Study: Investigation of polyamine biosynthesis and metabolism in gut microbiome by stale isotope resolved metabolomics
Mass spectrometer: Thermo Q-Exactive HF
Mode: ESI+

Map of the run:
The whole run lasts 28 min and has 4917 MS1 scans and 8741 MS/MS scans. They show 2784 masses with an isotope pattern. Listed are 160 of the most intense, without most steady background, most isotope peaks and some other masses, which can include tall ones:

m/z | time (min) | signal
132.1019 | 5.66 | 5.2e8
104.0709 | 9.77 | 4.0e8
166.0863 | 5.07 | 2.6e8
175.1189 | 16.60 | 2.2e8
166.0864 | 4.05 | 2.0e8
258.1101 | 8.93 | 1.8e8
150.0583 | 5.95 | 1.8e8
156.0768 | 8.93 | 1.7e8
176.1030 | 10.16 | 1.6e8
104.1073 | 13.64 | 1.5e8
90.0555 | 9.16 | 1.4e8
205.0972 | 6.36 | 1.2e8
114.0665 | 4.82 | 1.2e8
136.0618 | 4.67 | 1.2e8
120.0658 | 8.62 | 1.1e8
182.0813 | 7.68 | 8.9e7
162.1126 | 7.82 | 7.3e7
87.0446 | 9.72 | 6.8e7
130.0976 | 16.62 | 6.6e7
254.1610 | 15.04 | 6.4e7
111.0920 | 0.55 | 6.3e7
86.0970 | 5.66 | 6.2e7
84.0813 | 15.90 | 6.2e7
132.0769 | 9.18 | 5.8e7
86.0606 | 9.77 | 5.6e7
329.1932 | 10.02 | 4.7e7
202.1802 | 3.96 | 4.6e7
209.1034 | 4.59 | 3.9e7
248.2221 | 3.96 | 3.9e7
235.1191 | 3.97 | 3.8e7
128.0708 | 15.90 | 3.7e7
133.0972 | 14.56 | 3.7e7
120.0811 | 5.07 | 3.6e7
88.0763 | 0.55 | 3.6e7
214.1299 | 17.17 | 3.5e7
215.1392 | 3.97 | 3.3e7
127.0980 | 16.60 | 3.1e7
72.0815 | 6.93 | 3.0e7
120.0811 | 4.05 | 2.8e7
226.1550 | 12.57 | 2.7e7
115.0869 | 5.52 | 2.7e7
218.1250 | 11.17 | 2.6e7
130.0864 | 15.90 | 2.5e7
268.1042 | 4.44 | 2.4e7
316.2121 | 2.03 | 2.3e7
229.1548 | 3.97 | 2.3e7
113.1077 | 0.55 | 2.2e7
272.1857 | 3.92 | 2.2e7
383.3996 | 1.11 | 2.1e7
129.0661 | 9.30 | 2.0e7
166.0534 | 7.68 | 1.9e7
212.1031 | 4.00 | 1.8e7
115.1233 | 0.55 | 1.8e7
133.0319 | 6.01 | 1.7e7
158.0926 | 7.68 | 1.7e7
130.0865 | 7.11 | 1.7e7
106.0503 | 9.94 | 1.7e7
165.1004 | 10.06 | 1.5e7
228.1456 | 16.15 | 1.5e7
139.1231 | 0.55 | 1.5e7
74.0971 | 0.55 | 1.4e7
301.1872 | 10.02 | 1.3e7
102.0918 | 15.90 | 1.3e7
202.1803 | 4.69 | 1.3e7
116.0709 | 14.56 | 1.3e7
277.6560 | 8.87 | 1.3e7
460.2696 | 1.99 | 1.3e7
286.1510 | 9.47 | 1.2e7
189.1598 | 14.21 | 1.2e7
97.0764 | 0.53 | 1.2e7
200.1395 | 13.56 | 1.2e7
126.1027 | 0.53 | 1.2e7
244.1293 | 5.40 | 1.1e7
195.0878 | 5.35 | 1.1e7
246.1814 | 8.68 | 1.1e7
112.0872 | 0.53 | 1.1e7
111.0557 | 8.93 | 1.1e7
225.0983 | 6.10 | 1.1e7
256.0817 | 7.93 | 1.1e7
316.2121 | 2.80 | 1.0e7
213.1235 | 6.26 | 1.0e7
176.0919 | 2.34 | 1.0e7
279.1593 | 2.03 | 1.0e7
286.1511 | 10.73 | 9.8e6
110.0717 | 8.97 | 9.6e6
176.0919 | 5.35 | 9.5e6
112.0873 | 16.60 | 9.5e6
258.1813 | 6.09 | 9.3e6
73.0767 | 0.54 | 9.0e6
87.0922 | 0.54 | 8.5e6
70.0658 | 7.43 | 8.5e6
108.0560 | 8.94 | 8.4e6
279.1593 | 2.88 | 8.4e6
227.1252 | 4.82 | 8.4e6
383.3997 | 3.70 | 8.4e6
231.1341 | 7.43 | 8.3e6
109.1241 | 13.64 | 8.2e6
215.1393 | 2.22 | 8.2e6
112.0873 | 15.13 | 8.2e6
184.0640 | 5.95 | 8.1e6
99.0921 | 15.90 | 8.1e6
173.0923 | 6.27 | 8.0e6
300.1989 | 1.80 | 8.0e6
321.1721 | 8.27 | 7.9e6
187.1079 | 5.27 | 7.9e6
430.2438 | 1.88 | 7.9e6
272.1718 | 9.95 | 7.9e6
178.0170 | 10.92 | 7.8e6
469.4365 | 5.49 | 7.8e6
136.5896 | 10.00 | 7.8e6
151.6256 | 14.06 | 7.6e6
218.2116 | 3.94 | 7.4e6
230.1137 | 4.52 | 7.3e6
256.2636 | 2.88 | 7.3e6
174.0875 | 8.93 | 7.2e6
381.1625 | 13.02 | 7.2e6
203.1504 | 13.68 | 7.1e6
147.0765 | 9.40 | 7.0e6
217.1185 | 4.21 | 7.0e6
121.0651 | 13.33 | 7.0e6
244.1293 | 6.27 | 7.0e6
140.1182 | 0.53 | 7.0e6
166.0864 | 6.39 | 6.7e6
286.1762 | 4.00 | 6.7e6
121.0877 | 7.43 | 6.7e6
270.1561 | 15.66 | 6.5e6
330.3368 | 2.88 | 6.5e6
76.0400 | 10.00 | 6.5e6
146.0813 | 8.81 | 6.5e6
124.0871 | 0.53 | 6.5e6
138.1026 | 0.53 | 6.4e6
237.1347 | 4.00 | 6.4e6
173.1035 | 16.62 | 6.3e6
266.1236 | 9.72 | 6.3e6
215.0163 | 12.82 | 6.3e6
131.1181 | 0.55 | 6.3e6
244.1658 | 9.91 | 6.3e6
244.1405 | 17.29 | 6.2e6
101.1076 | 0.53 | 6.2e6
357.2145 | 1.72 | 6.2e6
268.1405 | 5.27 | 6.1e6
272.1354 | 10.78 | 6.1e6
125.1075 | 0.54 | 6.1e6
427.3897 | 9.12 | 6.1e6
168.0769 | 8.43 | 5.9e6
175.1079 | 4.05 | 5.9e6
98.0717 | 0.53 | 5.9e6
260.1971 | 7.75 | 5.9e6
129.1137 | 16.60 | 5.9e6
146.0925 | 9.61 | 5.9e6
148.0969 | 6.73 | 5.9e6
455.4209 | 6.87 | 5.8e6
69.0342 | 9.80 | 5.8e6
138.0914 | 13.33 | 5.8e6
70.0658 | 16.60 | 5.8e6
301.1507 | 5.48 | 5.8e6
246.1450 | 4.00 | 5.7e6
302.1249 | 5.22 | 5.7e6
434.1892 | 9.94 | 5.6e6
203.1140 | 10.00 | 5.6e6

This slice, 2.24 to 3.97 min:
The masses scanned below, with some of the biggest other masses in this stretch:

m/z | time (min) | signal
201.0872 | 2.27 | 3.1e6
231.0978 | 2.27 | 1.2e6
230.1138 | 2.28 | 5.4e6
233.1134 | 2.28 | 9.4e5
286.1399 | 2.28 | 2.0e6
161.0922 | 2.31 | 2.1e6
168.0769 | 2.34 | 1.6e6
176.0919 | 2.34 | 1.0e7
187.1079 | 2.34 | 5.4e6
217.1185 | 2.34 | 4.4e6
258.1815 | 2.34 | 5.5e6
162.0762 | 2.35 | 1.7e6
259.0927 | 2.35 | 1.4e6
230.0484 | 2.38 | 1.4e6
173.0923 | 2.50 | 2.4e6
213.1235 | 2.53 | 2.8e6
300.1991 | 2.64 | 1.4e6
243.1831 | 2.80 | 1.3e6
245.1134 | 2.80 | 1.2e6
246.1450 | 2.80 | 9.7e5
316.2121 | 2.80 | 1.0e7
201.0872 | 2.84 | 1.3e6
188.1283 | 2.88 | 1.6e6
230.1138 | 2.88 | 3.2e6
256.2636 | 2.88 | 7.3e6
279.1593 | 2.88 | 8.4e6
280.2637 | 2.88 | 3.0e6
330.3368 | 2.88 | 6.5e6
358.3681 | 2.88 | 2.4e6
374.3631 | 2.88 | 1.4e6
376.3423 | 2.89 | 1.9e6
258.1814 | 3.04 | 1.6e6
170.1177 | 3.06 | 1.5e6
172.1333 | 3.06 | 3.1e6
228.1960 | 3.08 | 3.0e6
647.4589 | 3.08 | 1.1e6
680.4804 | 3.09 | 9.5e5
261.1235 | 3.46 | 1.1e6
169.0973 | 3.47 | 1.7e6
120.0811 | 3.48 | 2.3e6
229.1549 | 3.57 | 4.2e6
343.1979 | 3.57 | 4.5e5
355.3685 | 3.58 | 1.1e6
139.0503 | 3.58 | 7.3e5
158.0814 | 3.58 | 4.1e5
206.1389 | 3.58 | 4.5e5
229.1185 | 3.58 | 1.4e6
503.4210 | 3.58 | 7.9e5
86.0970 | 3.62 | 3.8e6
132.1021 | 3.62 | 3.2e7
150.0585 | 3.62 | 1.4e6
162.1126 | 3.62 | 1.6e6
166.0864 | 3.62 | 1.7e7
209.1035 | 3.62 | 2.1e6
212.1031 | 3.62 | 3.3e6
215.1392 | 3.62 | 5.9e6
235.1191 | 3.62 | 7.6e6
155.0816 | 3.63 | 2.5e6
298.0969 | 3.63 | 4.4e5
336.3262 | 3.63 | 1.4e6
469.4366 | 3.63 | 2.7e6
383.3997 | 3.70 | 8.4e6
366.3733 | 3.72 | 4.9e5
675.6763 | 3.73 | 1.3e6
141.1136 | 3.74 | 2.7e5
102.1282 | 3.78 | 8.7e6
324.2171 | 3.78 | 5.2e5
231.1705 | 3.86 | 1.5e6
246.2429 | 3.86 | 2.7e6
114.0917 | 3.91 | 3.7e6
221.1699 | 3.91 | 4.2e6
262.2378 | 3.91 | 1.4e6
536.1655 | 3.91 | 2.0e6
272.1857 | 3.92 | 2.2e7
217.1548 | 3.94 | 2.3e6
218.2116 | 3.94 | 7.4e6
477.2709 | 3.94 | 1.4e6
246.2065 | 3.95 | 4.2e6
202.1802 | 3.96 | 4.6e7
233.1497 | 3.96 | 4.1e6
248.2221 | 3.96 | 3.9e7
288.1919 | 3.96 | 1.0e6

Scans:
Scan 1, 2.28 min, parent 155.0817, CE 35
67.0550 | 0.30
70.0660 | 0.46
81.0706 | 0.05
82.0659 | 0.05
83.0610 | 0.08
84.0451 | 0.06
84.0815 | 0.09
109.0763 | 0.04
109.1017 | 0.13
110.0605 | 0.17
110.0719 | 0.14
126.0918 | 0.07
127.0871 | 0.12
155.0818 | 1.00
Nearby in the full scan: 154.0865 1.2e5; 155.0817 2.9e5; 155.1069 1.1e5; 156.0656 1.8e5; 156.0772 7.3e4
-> Ion formula C7H11N2O2+; adduct and structure open. Likely class: Carboxylic acids and derivatives. Possibly formed in the source.
Peak formulas, by exact mass: 67.0550 C5H7+ (C2H4N2O2 lost) | 70.0660 C4H8N+ (C3H3NO2 lost) | 81.0706 C6H9+ (CH2N2O2 lost) | 82.0659 C5H8N+ (C2H3NO2 lost) | 83.0610 C4H7N2+ (C3H4O2 lost) | 84.0451 C4H6NO+ (C3H5NO lost) | 84.0815 C5H10N+ (C2HNO2 lost) | 109.0763 C6H9N2+ (CH2O2 lost) | 110.0605 C6H8NO+ (CH3NO lost) | 127.0871 C6H11N2O+ (CO lost) | 155.0818 C7H11N2O2+ precursor

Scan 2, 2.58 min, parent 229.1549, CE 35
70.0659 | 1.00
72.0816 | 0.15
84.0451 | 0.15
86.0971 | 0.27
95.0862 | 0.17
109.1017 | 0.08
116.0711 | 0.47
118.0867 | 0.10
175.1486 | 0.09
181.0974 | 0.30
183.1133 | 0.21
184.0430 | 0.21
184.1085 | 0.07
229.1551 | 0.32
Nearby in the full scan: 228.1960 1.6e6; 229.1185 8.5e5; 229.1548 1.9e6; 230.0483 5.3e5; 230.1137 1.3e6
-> Ion formula C11H21N2O3+; adduct and structure open. Likely class: Carboxylic acids and derivatives.
Peak formulas, by exact mass: 70.0659 C4H8N+ (C7H13NO3 lost) | 72.0816 C4H10N+ (C7H11NO3 lost) | 84.0451 C4H6NO+ (C7H15NO2 lost) | 86.0971 C5H12N+ (C6H9NO3 lost) | 95.0862 C7H11+ (C4H10N2O3 lost) | 109.1017 C8H13+ (C3H8N2O3 lost) | 116.0711 C5H10NO2+ (C6H11NO lost) | 118.0867 C5H12NO2+ (C6H9NO lost) | 181.0974 C9H13N2O2+ | 183.1133 C9H15N2O2+ (C2H6O lost) | 229.1551 C11H21N2O3+ precursor

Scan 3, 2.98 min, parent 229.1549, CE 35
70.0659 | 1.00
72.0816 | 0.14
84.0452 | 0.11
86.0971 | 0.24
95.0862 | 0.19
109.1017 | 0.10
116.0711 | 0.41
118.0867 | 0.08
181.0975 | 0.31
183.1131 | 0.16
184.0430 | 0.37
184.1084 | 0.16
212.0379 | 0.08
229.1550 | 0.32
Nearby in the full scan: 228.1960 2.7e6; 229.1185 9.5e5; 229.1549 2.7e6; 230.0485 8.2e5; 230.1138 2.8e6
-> C11H21N2O3+; most likely C11H20N2O3 as [M+H]+. No structure assigned.
Structure candidates for C11H20N2O3 [M+H]+, most likely first: Pro-ile, CCC(C)C(NC(=O)C1CCCN1)C(=O)O (0.16) | other (0.84)
Peak formulas, by exact mass: 70.0659 C4H8N+ (C7H13NO3 lost) | 72.0816 C4H10N+ (C7H11NO3 lost) | 84.0452 C4H6NO+ (C7H15NO2 lost) | 86.0971 C5H12N+ (C6H9NO3 lost) | 95.0862 C7H11+ (C4H10N2O3 lost) | 109.1017 C8H13+ (C3H8N2O3 lost) | 116.0711 C5H10NO2+ (C6H11NO lost) | 118.0867 C5H12NO2+ (C6H9NO lost) | 181.0975 C9H13N2O2+ | 183.1131 C9H15N2O2+ (C2H6O lost) | 229.1550 C11H21N2O3+ precursor

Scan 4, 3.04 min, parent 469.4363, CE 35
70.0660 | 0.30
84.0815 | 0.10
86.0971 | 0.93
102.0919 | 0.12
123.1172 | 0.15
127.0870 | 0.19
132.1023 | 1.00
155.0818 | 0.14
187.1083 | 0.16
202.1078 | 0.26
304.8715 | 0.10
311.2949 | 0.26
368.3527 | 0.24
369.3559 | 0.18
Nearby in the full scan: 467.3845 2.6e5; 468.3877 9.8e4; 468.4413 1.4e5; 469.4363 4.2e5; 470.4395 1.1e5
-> Ion formula probably C28H57N2O3+. Likely class: Carboxylic acids and derivatives. This scan alone may not settle the call.
Peak formulas, by exact mass: 70.0660 C4H8N+ | 84.0815 C5H10N+ | 86.0971 C5H12N+ | 102.0919 C5H12NO+ | 123.1172 C9H15+ | 127.0870 C6H11N2O+ | 132.1023 C6H14NO2+ | 155.0818 C7H11N2O2+ | 187.1083 C8H15N2O3+ | 311.2949 C20H39O2+ (C8H18N2O lost) | 368.3527 C23H46NO2+ (C5H11NO lost)

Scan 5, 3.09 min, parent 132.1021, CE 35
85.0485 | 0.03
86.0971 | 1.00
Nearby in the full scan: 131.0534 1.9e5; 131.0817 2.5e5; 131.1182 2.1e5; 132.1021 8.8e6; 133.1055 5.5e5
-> Ion formula C6H14NO2+; adduct and structure open. Likely class: Carboxylic acids and derivatives.
Peak formulas, by exact mass: 86.0971 C5H12N+ (CH2O2 lost)

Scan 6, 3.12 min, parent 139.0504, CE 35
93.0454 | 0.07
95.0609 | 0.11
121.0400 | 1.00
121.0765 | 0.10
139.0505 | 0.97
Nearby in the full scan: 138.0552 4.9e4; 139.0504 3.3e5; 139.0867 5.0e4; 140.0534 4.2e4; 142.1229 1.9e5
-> Likely Urocanic acid, O=C(O)C=Cc1cnc[nH]1 or a close isomer (C6H6N2O2, [M+H]+). Likely class: Azoles.
Structure candidates for C6H6N2O2 [M+H]+, most likely first: Urocanic acid, O=C(O)C=Cc1cnc[nH]1 (0.40) | other (0.60)
Peak formulas, by exact mass: 93.0454 C5H5N2+ (CH2O2 lost) | 95.0609 C5H7N2+ (CO2 lost) | 121.0400 C6H5N2O+ (H2O lost) | 139.0505 C6H7N2O2+ precursor

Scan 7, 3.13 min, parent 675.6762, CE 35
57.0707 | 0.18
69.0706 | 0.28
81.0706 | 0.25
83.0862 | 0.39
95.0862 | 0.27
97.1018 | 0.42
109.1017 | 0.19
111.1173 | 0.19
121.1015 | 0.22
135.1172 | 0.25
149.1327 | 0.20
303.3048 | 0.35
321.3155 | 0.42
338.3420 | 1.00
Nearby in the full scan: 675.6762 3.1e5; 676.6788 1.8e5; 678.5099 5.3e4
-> Ion formula C44H87N2O2+; adduct and structure open. Likely class: Fatty Acyls.
Peak formulas, by exact mass: 57.0707 C4H9+ | 69.0706 C5H9+ | 81.0706 C6H9+ | 83.0862 C6H11+ | 95.0862 C7H11+ | 97.1018 C7H13+ | 109.1017 C8H13+ | 111.1173 C8H15+ | 121.1015 C9H13+ | 135.1172 C10H15+ | 149.1327 C11H17+ | 303.3048 C22H39+ | 321.3155 C22H41O+ | 338.3420 C22H44NO+

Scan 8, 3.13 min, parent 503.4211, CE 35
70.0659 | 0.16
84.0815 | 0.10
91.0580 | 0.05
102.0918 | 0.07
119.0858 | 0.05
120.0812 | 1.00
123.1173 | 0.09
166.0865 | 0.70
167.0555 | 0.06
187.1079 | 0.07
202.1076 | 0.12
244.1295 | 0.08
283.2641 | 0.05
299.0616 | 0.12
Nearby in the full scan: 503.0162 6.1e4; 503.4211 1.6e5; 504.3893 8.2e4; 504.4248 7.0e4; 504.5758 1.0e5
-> Ion formula probably C31H55N2O3+.
Peak formulas, by exact mass: 70.0659 C4H8N+ | 84.0815 C5H10N+ | 102.0918 C5H12NO+ | 119.0858 C9H11+ | 120.0812 C8H10N+ | 123.1173 C9H15+ | 166.0865 C9H12NO2+ | 187.1079 C8H15N2O3+ | 283.2641 C18H35O2+

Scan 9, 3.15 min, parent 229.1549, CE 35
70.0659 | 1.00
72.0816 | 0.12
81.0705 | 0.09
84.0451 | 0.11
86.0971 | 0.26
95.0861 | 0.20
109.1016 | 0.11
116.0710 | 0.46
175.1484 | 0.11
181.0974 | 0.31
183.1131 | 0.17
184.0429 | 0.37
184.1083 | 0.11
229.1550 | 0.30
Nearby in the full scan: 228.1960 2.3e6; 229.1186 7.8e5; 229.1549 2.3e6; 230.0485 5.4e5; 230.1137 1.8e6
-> C11H21N2O3+; most likely C11H20N2O3 as [M+H]+. No structure assigned. Likely class: Carboxylic acids and derivatives.
Peak formulas, by exact mass: 70.0659 C4H8N+ (C7H13NO3 lost) | 72.0816 C4H10N+ (C7H11NO3 lost) | 81.0705 C6H9+ (C5H12N2O3 lost) | 84.0451 C4H6NO+ (C7H15NO2 lost) | 86.0971 C5H12N+ (C6H9NO3 lost) | 95.0861 C7H11+ (C4H10N2O3 lost) | 109.1016 C8H13+ (C3H8N2O3 lost) | 116.0710 C5H10NO2+ (C6H11NO lost) | 181.0974 C9H13N2O2+ | 183.1131 C9H15N2O2+ (C2H6O lost) | 229.1550 C11H21N2O3+ precursor

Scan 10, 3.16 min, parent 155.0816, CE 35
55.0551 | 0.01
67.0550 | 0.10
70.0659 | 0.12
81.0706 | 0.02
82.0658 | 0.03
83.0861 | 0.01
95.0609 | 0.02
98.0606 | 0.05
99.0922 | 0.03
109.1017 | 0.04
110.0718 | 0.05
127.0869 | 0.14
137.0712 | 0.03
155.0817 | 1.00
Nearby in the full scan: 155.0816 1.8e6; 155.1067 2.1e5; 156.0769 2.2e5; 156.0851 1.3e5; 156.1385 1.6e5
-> Ion formula C7H11N2O2+; adduct and structure open.
Peak formulas, by exact mass: 55.0551 C4H7+ (C3H4N2O2 lost) | 67.0550 C5H7+ (C2H4N2O2 lost) | 70.0659 C4H8N+ (C3H3NO2 lost) | 81.0706 C6H9+ (CH2N2O2 lost) | 82.0658 C5H8N+ (C2H3NO2 lost) | 83.0861 C6H11+ (CN2O2 lost) | 95.0609 C5H7N2+ (C2H4O2 lost) | 98.0606 C5H8NO+ (C2H3NO lost) | 99.0922 C5H11N2+ (C2O2 lost) | 127.0869 C6H11N2O+ (CO lost) | 137.0712 C7H9N2O+ (H2O lost) | 155.0817 C7H11N2O2+ precursor

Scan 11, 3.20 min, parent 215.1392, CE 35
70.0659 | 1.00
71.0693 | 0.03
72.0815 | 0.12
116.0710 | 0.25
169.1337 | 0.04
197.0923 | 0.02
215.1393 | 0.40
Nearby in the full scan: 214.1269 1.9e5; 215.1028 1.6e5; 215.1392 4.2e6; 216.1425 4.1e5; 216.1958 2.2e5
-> Level 2: H-Pro-Val-OH | C10H18N2O3 | [M+H]+ | CC(C)C(NC(=O)C1CCCN1)C(=O)O.
Peak formulas, by exact mass: 70.0659 C4H8N+ pyrrolinium (proline/pyrrolidine immonium) | 72.0815 C4H10N+ valine immonium | 116.0710 C5H10NO2+ (piece *NC(C(=O)O)C(C)C) | 169.1337 C9H17N2O+ (CH2O2 lost) | 215.1393 C10H19N2O3+ precursor

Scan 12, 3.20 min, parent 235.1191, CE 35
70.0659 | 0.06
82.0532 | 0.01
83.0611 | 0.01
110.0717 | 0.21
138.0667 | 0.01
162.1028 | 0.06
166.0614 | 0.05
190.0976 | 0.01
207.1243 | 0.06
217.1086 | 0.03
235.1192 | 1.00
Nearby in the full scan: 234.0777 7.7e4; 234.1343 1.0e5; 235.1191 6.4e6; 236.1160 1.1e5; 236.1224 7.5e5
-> Neutral formula C11H14N4O2 ([M+H]+); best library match Cyclo(his-pro), SMILES O=C1NC(Cc2cnc[nH]2)C(=O)N2CCCC12.
Peak formulas, by exact mass: 70.0659 C4H8N+ (C7H7N3O2 lost) | 110.0717 C5H8N3+ (C6H7NO2 lost) | 138.0667 C6H8N3O+ (C5H7NO lost) | 162.1028 C9H12N3+ (C2H3NO2 lost) | 166.0614 C7H8N3O2+ (C4H7N lost) | 190.0976 C10H12N3O+ (CH3NO lost) | 207.1243 C10H15N4O+ (CO lost) | 217.1086 C11H13N4O+ (H2O lost) | 235.1192 C11H15N4O2+ precursor

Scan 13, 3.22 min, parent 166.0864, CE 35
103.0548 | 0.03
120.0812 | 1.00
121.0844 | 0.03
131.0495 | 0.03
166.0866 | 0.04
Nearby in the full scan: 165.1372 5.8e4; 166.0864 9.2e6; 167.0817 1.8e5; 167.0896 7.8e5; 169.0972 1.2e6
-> [M+H]+, C9H11NO2, c1cccc(CC(N)C(=O)O)c1, Phenylalanine [level 2].
Peak formulas, by exact mass: 103.0548 C8H7+ (CH5NO2 lost) | 120.0812 C8H10N+ (CH2O2 lost) | 131.0495 C9H7O+ (H2O + NH3 lost) | 166.0866 C9H12NO2+ precursor

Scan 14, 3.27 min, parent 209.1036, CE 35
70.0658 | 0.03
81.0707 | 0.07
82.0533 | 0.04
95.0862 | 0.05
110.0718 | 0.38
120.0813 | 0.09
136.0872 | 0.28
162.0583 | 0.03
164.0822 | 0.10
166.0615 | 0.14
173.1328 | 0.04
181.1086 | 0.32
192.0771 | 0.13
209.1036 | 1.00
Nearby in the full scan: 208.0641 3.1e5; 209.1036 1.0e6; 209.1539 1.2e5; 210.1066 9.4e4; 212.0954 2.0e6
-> C9H13N4O2+; most likely C9H12N4O2 as [M+H]+. No structure assigned.
Structure candidates, most likely first: 3-(1H-imidazol-5-ylmethyl)-6-methylpiperazine-2,5-dione, CC1NC(=O)C(Cc2cnc[nH]2)NC1=O as [M+H]+ (in silico) (0.10) | Alanylhistidine, CC(N)C(=O)NC(Cc1cnc[nH]1)C(=O)O as [M+H-H2O]+ (0.06) | 3-(1H-imidazol-5-ylmethyl)-1-methylpiperazine-2,5-dione, CN1CC(=O)NC(Cc2cnc[nH]2)C1=O as [M+H]+ (0.03) | other (0.81)
Peak formulas, by exact mass: 70.0658 C4H8N+ (C5H5N3O2 lost) | 81.0707 C6H9+ (C3H4N4O2 lost) | 95.0862 C7H11+ (C2H2N4O2 lost) | 110.0718 C5H8N3+ (C4H5NO2 lost) | 120.0813 C8H10N+ (CH3N3O2 lost) | 136.0872 C7H10N3+ (C2H3NO2 lost) | 164.0822 C8H10N3O+ (CH3NO lost) | 166.0615 C7H8N3O2+ (C2H5N lost) | 181.1086 C8H13N4O+ (CO lost) | 192.0771 C9H10N3O2+ (NH3 lost) | 209.1036 C9H13N4O2+ precursor

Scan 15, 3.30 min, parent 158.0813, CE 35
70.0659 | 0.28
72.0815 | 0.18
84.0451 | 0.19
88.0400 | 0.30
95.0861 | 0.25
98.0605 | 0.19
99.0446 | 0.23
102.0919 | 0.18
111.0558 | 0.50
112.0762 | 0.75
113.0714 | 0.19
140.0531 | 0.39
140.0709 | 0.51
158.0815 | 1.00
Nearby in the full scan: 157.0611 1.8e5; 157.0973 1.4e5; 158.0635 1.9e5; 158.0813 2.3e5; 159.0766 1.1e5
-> Ion formula C7H12NO3+; adduct and structure open.
Structure candidates for C7H11NO3 [M+H]+, most likely first: N-acetylproline, CC(=O)N1CCCC1C(=O)O (0.26) | other (0.74)
Peak formulas, by exact mass: 70.0659 C4H8N+ (C3H4O3 lost) | 72.0815 C4H10N+ (C3H2O3 lost) | 84.0451 C4H6NO+ (C3H6O2 lost) | 88.0400 C3H6NO2+ (C4H6O lost) | 98.0605 C5H8NO+ (C2H4O2 lost) | 99.0446 C5H7O2+ (C2H5NO lost) | 102.0919 C5H12NO+ (C2O2 lost) | 112.0762 C6H10NO+ (CH2O2 lost) | 140.0709 C7H10NO2+ (H2O lost) | 158.0815 C7H12NO3+ precursor

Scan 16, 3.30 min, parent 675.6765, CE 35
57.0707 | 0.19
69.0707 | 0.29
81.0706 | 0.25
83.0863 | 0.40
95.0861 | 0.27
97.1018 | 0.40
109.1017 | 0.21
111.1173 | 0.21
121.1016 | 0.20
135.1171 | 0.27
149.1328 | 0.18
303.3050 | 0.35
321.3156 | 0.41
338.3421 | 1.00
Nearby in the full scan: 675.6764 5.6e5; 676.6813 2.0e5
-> Ion formula C44H87N2O2+; adduct and structure open.
Peak formulas, by exact mass: 57.0707 C4H9+ | 69.0707 C5H9+ | 81.0706 C6H9+ | 83.0863 C6H11+ | 95.0861 C7H11+ | 97.1018 C7H13+ | 109.1017 C8H13+ | 111.1173 C8H15+ | 121.1016 C9H13+ | 135.1171 C10H15+ | 149.1328 C11H17+ | 303.3050 C22H39+ | 321.3156 C22H41O+ | 338.3421 C22H44NO+

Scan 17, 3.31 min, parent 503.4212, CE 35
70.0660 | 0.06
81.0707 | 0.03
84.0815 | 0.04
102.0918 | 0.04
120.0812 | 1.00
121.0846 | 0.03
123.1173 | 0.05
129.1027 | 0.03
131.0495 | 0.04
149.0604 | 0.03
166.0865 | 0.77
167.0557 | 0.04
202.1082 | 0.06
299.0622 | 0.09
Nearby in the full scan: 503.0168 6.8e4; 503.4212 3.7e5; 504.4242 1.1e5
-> C31H55N2O3+; most likely C31H51NO3 as [M+NH4]+. No structure assigned. Likely class: Carboxylic acids and derivatives.
Peak formulas, by exact mass: 70.0660 C4H8N+ | 84.0815 C5H10N+ | 120.0812 C8H10N+ | 123.1173 C9H15+ | 131.0495 C9H7O+ | 166.0865 C9H12NO2+

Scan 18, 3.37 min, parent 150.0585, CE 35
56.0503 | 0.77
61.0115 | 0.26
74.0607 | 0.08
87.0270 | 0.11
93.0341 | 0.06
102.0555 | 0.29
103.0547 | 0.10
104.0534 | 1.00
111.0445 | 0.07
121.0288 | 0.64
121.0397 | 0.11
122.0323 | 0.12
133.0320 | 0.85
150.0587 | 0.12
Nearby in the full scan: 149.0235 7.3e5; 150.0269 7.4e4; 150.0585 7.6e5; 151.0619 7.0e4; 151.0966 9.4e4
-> Tentatively Methionine, CSCCC(N)C(=O)O (C5H11NO2S, [M+H]+).
Structure candidates for C5H11NO2S [M+H]+, most likely first: Methionine, CSCCC(N)C(=O)O (0.65) | other (0.35)
Peak formulas, by exact mass: 56.0503 C3H6N+ (C2H6O2S lost) | 61.0115 C2H5S+ (C3H7NO2 lost) | 74.0607 C3H8NO+ (C2H4OS lost) | 87.0270 C4H7S+ (CH5NO2 lost) | 102.0555 C4H8NO2+ (CH4S lost) | 104.0534 C4H10NS+ (CH2O2 lost) | 133.0320 C5H9O2S+ (NH3 lost) | 150.0587 C5H12NO2S+ precursor

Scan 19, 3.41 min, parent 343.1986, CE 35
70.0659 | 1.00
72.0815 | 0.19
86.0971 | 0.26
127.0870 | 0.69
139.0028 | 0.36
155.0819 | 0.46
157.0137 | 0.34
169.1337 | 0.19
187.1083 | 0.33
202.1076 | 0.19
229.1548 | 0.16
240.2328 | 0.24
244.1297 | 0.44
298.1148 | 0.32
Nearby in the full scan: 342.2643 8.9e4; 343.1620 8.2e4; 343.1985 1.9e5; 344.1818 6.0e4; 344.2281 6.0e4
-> C15H27N4O5+; most likely C15H26N4O5 as [M+H]+. No structure assigned.
Peak formulas, by exact mass: 70.0659 C4H8N+ | 72.0815 C4H10N+ | 86.0971 C5H12N+ | 127.0870 C6H11N2O+ | 155.0819 C7H11N2O2+ (C8H16N2O3 lost) | 157.0137 C6H5O5+ (C9H22N4 lost) | 169.1337 C9H17N2O+ (C6H10N2O4 lost) | 187.1083 C8H15N2O3+ (C7H12N2O2 lost) | 202.1076 C9H16NO4+ (C6H11N3O lost) | 229.1548 C11H21N2O3+ (C4H6N2O2 lost) | 244.1297 C10H18N3O4+ (C5H9NO lost)

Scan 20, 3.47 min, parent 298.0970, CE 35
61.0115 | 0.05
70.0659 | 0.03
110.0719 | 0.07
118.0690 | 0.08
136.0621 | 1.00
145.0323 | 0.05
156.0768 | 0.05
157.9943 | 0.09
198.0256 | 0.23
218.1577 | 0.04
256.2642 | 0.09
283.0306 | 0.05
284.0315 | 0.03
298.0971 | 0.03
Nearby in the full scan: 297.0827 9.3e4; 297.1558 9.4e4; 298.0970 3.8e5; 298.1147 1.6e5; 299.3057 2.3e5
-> Formula C11H15N5O3S, ion [M+H]+. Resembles 5'-methylthioadenosine (CSCC1OC(n2cnc3c(N)ncnc32)C(O)C1O) but not peak for peak; possibly an isomer. Belongs to Nucleosides, nucleotides, and analogues > 5-deoxyribonucleosides.
Peak formulas, by exact mass: 61.0115 C2H5S+ | 136.0621 C5H6N5+ (C6H10O3S lost) | 145.0323 C6H9O2S+ (C5H7N5O lost) | 298.0971 C11H16N5O3S+ precursor

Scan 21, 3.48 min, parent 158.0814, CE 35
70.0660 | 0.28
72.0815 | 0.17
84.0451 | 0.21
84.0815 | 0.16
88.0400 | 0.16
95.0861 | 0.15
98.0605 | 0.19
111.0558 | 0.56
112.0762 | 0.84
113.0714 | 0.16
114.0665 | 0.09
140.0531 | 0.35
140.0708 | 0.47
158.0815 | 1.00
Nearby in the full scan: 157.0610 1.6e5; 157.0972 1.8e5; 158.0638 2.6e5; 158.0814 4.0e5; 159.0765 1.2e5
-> Ion formula C7H12NO3+; adduct and structure open.
Structure candidates for C7H11NO3 [M+H]+, most likely first: Paramethadione, CCC1(C)OC(=O)N(C)C1=O (0.10) | N-acetylproline, CC(=O)N1CCCC1C(=O)O (0.08) | 2-pentenoylglycine, CCC=CC(=O)C(N)C(=O)O (0.05) | other (0.77)
Peak formulas, by exact mass: 70.0660 C4H8N+ (C3H4O3 lost) | 72.0815 C4H10N+ (C3H2O3 lost) | 84.0451 C4H6NO+ (C3H6O2 lost) | 84.0815 C5H10N+ (C2H2O3 lost) | 88.0400 C3H6NO2+ (C4H6O lost) | 98.0605 C5H8NO+ (C2H4O2 lost) | 112.0762 C6H10NO+ (CH2O2 lost) | 140.0708 C7H10NO2+ (H2O lost) | 158.0815 C7H12NO3+ precursor

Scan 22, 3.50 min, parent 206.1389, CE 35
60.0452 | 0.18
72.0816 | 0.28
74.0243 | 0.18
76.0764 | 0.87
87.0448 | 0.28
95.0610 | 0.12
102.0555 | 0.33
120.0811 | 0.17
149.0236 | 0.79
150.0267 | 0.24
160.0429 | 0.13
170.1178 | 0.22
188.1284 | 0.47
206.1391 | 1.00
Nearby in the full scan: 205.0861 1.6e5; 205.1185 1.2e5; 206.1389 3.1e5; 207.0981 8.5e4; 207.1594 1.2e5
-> Tentatively Dexpanthenol, CC(C)(CO)C(O)C(=O)NCCCO or a related isomer (C9H19NO4, [M+H]+).
Structure candidates for C9H19NO4 [M+H]+, most likely first: Dexpanthenol, CC(C)(CO)C(O)C(=O)NCCCO (0.38) | 2,4-dihydroxy-N-(3-hydroxypropyl)-2,3-dimethylbutanamide, CC(CO)C(C)(O)C(=O)NCCCO (0.10) | CC(O)CNC(=O)C(O)C(C)(C)CO (in silico) (0.05) | other (0.47)
Peak formulas, by exact mass: 60.0452 C2H6NO+ (C7H14O3 lost) | 72.0816 C4H10N+ (C5H10O4 lost) | 74.0243 C2H4NO2+ (C7H16O2 lost) | 76.0764 C3H10NO+ (C6H10O3 lost) | 87.0448 C4H7O2+ (C5H13NO2 lost) | 102.0555 C4H8NO2+ (C5H12O2 lost) | 120.0811 C8H10N+ | 170.1178 C9H16NO2+ (2 H2O lost) | 188.1284 C9H18NO3+ (H2O lost) | 206.1391 C9H20NO4+ precursor

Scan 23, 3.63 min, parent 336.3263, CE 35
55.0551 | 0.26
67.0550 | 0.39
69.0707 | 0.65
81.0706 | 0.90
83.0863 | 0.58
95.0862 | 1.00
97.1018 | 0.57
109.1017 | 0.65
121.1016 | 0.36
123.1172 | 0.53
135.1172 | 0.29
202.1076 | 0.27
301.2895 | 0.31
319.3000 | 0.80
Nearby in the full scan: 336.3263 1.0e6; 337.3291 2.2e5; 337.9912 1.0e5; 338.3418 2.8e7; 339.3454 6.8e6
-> Tentatively the lipid FA 22:2 amide (C22H41NO, [M+H]+).
Peak formulas, by exact mass: 55.0551 C4H7+ | 67.0550 C5H7+ | 69.0707 C5H9+ | 81.0706 C6H9+ | 83.0863 C6H11+ | 95.0862 C7H11+ | 97.1018 C7H13+ | 109.1017 C8H13+ | 121.1016 C9H13+ | 123.1172 C9H15+ | 135.1172 C10H15+ | 301.2895 C22H37+ (H2O + NH3 lost) | 319.3000 C22H39O+ (NH3 lost)

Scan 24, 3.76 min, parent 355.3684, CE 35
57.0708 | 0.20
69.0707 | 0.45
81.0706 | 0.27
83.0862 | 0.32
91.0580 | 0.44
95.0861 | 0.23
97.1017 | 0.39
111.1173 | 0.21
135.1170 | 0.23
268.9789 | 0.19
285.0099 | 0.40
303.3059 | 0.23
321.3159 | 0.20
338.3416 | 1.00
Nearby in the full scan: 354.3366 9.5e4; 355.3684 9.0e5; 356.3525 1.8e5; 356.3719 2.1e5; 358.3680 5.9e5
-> Ion formula C22H47N2O+; adduct and structure open.
Peak formulas, by exact mass: 57.0708 C4H9+ | 69.0707 C5H9+ | 81.0706 C6H9+ | 83.0862 C6H11+ | 95.0861 C7H11+ | 97.1017 C7H13+ | 111.1173 C8H15+ | 135.1170 C10H15+

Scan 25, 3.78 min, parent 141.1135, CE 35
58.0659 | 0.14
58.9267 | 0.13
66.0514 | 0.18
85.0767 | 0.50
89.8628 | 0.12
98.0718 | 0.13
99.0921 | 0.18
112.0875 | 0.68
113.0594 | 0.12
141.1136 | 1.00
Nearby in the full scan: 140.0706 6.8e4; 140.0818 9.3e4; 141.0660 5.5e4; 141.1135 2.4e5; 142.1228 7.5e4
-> [M+H]+ of C6H12N4, probably Methenamine, C1N2CN3CN1CN(C2)C3.
Structure candidates for C6H12N4 [M+H]+, most likely first: Methenamine, C1N2CN3CN1CN(C2)C3 (0.85) | other (0.15)
Peak formulas, by exact mass: 58.0659 C3H8N+ (C3H5N3 lost) | 85.0767 C4H9N2+ (C2H4N2 lost) | 98.0718 C4H8N3+ (C2H5N lost) | 99.0921 C5H11N2+ (CH2N2 lost) | 112.0875 C5H10N3+ (CH3N lost) | 141.1136 C6H13N4+ precursor

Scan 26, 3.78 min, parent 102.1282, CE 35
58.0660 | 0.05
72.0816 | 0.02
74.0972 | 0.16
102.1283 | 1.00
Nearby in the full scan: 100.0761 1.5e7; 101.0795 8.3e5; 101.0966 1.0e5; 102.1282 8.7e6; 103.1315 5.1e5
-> Tentatively Triethylamine, CCN(CC)CC (C6H15N, [M+H]+). Likely class: Organonitrogen compounds.
Structure candidates for C6H15N [M+H]+, most likely first: Triethylamine, CCN(CC)CC (0.55) | other (0.45)
Peak formulas, by exact mass: 58.0660 C3H8N+ (C3H8 lost) | 72.0816 C4H10N+ (C2H6 lost) | 74.0972 C4H12N+ (C2H4 lost) | 102.1283 C6H16N+ precursor

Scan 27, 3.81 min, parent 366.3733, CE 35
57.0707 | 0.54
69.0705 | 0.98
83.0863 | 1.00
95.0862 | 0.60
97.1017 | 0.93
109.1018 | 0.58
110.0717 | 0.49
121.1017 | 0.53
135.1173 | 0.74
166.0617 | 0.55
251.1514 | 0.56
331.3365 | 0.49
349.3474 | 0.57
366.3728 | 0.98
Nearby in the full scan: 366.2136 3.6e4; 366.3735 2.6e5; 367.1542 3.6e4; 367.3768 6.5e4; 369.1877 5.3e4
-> Tentatively the lipid FA 24:1 amide (C24H47NO, [M+H]+).
Peak formulas, by exact mass: 57.0707 C4H9+ | 69.0705 C5H9+ | 83.0863 C6H11+ | 95.0862 C7H11+ | 97.1017 C7H13+ | 109.1018 C8H13+ | 121.1017 C9H13+ | 135.1173 C10H15+ | 331.3365 C24H43+ (H2O + NH3 lost) | 349.3474 C24H45O+ (NH3 lost) | 366.3728 C24H48NO+ precursor

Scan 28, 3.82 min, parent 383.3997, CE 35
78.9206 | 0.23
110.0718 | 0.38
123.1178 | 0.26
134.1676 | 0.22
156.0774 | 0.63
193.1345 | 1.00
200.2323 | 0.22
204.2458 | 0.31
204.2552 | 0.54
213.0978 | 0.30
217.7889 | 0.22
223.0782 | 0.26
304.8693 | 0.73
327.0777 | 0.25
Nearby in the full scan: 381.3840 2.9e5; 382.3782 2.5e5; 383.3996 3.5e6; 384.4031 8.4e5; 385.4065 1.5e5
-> Ion formula C24H51N2O+; adduct and structure open. Another ion of the same compound would help confirm this. Much of the strong signal is not assigned to this ion.

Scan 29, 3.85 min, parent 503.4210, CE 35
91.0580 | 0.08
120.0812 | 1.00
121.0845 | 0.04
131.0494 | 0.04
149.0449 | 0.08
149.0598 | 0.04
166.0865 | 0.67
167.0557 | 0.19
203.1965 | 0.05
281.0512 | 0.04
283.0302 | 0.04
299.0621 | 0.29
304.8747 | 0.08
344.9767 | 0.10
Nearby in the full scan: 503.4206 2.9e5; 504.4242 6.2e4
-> Ion formula probably C31H55N2O3+. The call may need more than this one scan.
Peak formulas, by exact mass: 120.0812 C8H10N+ | 131.0494 C9H7O+ | 149.0598 C9H9O2+ | 166.0865 C9H12NO2+

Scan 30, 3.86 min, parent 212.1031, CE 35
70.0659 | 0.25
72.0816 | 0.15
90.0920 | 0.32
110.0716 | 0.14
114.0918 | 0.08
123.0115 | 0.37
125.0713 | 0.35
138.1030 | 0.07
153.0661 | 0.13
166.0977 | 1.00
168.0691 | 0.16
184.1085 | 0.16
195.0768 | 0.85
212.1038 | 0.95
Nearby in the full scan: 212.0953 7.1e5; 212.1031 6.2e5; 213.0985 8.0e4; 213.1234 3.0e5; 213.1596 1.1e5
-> Losses from the precursor: NH3 to 195.0768, CH2O2 to 166.0977. Fragments with one fitting formula: 166.0977 C8H12N3O+, 153.0661 C7H9N2O2+, 138.1030 C7H12N3+, 125.0713 C6H9N2O+, 114.0918 C6H12NO+, 110.0716 C5H8N3+, 90.0920 C4H12NO+, 72.0816 C4H10N+, 70.0659 C4H8N+. Formula: undetermined. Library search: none. The spectrum may be mixed.

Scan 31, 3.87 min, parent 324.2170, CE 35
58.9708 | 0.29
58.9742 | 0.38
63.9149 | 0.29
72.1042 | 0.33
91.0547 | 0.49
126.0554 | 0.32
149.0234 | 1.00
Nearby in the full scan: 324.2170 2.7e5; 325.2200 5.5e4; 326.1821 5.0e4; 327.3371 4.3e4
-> Ion formula probably C18H30NO4+. Likely class: Benzene and substituted derivatives.
Peak formulas, by exact mass: 91.0547 C7H7+ | 126.0554 C6H8NO2+ (C12H22O2 lost) | 149.0234 C8H5O3+

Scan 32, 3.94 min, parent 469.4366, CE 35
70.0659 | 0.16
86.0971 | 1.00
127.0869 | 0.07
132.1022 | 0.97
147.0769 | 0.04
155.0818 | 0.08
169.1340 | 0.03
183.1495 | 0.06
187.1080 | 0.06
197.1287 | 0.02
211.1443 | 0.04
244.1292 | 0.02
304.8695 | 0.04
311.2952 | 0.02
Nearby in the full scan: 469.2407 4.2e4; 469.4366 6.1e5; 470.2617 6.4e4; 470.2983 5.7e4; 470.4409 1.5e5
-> Ion formula probably C28H57N2O3+. Likely class: Carboxylic acids and derivatives.
Peak formulas, by exact mass: 70.0659 C4H8N+ | 86.0971 C5H12N+ | 127.0869 C6H11N2O+ | 132.1022 C6H14NO2+ | 147.0769 C5H11N2O3+ | 155.0818 C7H11N2O2+ | 183.1495 C10H19N2O+ | 187.1080 C8H15N2O3+ | 211.1443 C11H19N2O2+

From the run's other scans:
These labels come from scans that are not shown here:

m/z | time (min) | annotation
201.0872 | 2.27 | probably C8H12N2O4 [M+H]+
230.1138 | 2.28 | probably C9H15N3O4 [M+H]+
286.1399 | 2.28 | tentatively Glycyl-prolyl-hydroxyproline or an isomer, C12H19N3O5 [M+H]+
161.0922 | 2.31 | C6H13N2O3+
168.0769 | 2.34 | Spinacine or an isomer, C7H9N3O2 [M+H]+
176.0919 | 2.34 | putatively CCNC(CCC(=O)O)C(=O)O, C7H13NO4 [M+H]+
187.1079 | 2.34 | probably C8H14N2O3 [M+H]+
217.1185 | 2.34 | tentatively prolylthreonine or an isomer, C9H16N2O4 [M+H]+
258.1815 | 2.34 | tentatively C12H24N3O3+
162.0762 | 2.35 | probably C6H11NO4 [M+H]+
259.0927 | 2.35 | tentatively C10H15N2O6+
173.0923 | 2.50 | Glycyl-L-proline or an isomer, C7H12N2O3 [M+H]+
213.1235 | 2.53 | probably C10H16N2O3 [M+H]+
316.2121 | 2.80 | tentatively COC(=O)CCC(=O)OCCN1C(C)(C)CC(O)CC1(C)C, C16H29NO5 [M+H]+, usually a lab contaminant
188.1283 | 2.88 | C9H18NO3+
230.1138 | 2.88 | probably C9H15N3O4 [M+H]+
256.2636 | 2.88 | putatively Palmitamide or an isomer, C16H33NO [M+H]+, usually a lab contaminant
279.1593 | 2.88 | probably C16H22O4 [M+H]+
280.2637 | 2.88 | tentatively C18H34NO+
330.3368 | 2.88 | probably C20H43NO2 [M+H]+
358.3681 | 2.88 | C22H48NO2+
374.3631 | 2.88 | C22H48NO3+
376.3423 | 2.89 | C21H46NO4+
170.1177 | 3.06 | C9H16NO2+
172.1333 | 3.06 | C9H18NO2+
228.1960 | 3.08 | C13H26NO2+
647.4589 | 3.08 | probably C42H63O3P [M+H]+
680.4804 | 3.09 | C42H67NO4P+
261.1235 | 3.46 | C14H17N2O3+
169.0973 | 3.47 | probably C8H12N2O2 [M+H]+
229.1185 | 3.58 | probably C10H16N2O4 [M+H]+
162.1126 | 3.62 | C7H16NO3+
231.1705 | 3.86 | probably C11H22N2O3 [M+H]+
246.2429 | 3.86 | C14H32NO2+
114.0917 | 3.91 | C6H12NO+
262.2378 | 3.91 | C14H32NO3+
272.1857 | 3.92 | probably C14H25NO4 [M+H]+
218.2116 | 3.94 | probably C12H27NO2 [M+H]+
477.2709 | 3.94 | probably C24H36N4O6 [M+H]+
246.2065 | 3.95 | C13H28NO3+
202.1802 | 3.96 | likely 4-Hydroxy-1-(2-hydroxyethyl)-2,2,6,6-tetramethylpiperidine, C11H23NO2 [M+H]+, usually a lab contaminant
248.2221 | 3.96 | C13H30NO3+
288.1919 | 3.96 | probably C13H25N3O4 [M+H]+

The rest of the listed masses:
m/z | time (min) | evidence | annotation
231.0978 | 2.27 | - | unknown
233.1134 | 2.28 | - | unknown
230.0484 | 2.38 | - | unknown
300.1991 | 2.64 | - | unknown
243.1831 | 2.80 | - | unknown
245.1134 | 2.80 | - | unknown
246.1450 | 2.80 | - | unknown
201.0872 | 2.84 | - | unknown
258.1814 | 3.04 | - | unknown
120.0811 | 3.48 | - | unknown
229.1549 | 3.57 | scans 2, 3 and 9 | probably C11H20N2O3 [M+H]+
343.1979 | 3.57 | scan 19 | probably C15H26N4O5 [M+H]+
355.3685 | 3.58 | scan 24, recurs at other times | C22H47N2O+ (perhaps background, or a peak's tail)
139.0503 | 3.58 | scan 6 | likely Urocanic acid or an isomer, C6H6N2O2 [M+H]+
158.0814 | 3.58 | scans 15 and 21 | C7H12NO3+
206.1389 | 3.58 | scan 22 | tentatively Dexpanthenol or an isomer, C9H19NO4 [M+H]+
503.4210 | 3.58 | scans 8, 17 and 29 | probably C31H51NO3 [M+NH4]+
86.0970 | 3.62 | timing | probably an in-source fragment of the molecule that gives 132.1021 (C6H14NO2+)
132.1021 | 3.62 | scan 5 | C6H14NO2+
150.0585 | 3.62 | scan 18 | tentatively Methionine, C5H11NO2S [M+H]+
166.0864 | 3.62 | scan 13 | putatively Phenylalanine, C9H11NO2 [M+H]+
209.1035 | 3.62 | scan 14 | probably C9H12N4O2 [M+H]+
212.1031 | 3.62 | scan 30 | unknown
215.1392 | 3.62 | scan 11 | putatively H-Pro-Val-OH, C10H18N2O3 [M+H]+
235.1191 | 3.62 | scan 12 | putatively Cyclo(his-pro), C11H14N4O2 [M+H]+
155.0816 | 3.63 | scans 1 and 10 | C7H11N2O2+
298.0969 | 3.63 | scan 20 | tentatively 5'-methylthioadenosine or an isomer, C11H15N5O3S [M+H]+
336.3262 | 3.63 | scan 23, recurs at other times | tentatively FA 22:2 amide, C22H41NO [M+H]+, usually a lab contaminant (perhaps background, or a peak's tail)
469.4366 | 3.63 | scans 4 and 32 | tentatively C28H57N2O3+
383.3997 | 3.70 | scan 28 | probably C24H51N2O+ (the spectrum may be mixed)
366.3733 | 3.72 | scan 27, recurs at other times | tentatively FA 24:1 amide, C24H47NO [M+H]+, usually a lab contaminant (perhaps background, or a peak's tail)
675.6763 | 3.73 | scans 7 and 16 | C44H87N2O2+
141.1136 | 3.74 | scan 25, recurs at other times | likely Methenamine, C6H12N4 [M+H]+, usually a lab contaminant (perhaps background, or a peak's tail)
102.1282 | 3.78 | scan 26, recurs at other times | tentatively Triethylamine, C6H15N [M+H]+, usually a lab contaminant (perhaps background, or a peak's tail)
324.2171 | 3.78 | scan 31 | tentatively C18H30NO4+
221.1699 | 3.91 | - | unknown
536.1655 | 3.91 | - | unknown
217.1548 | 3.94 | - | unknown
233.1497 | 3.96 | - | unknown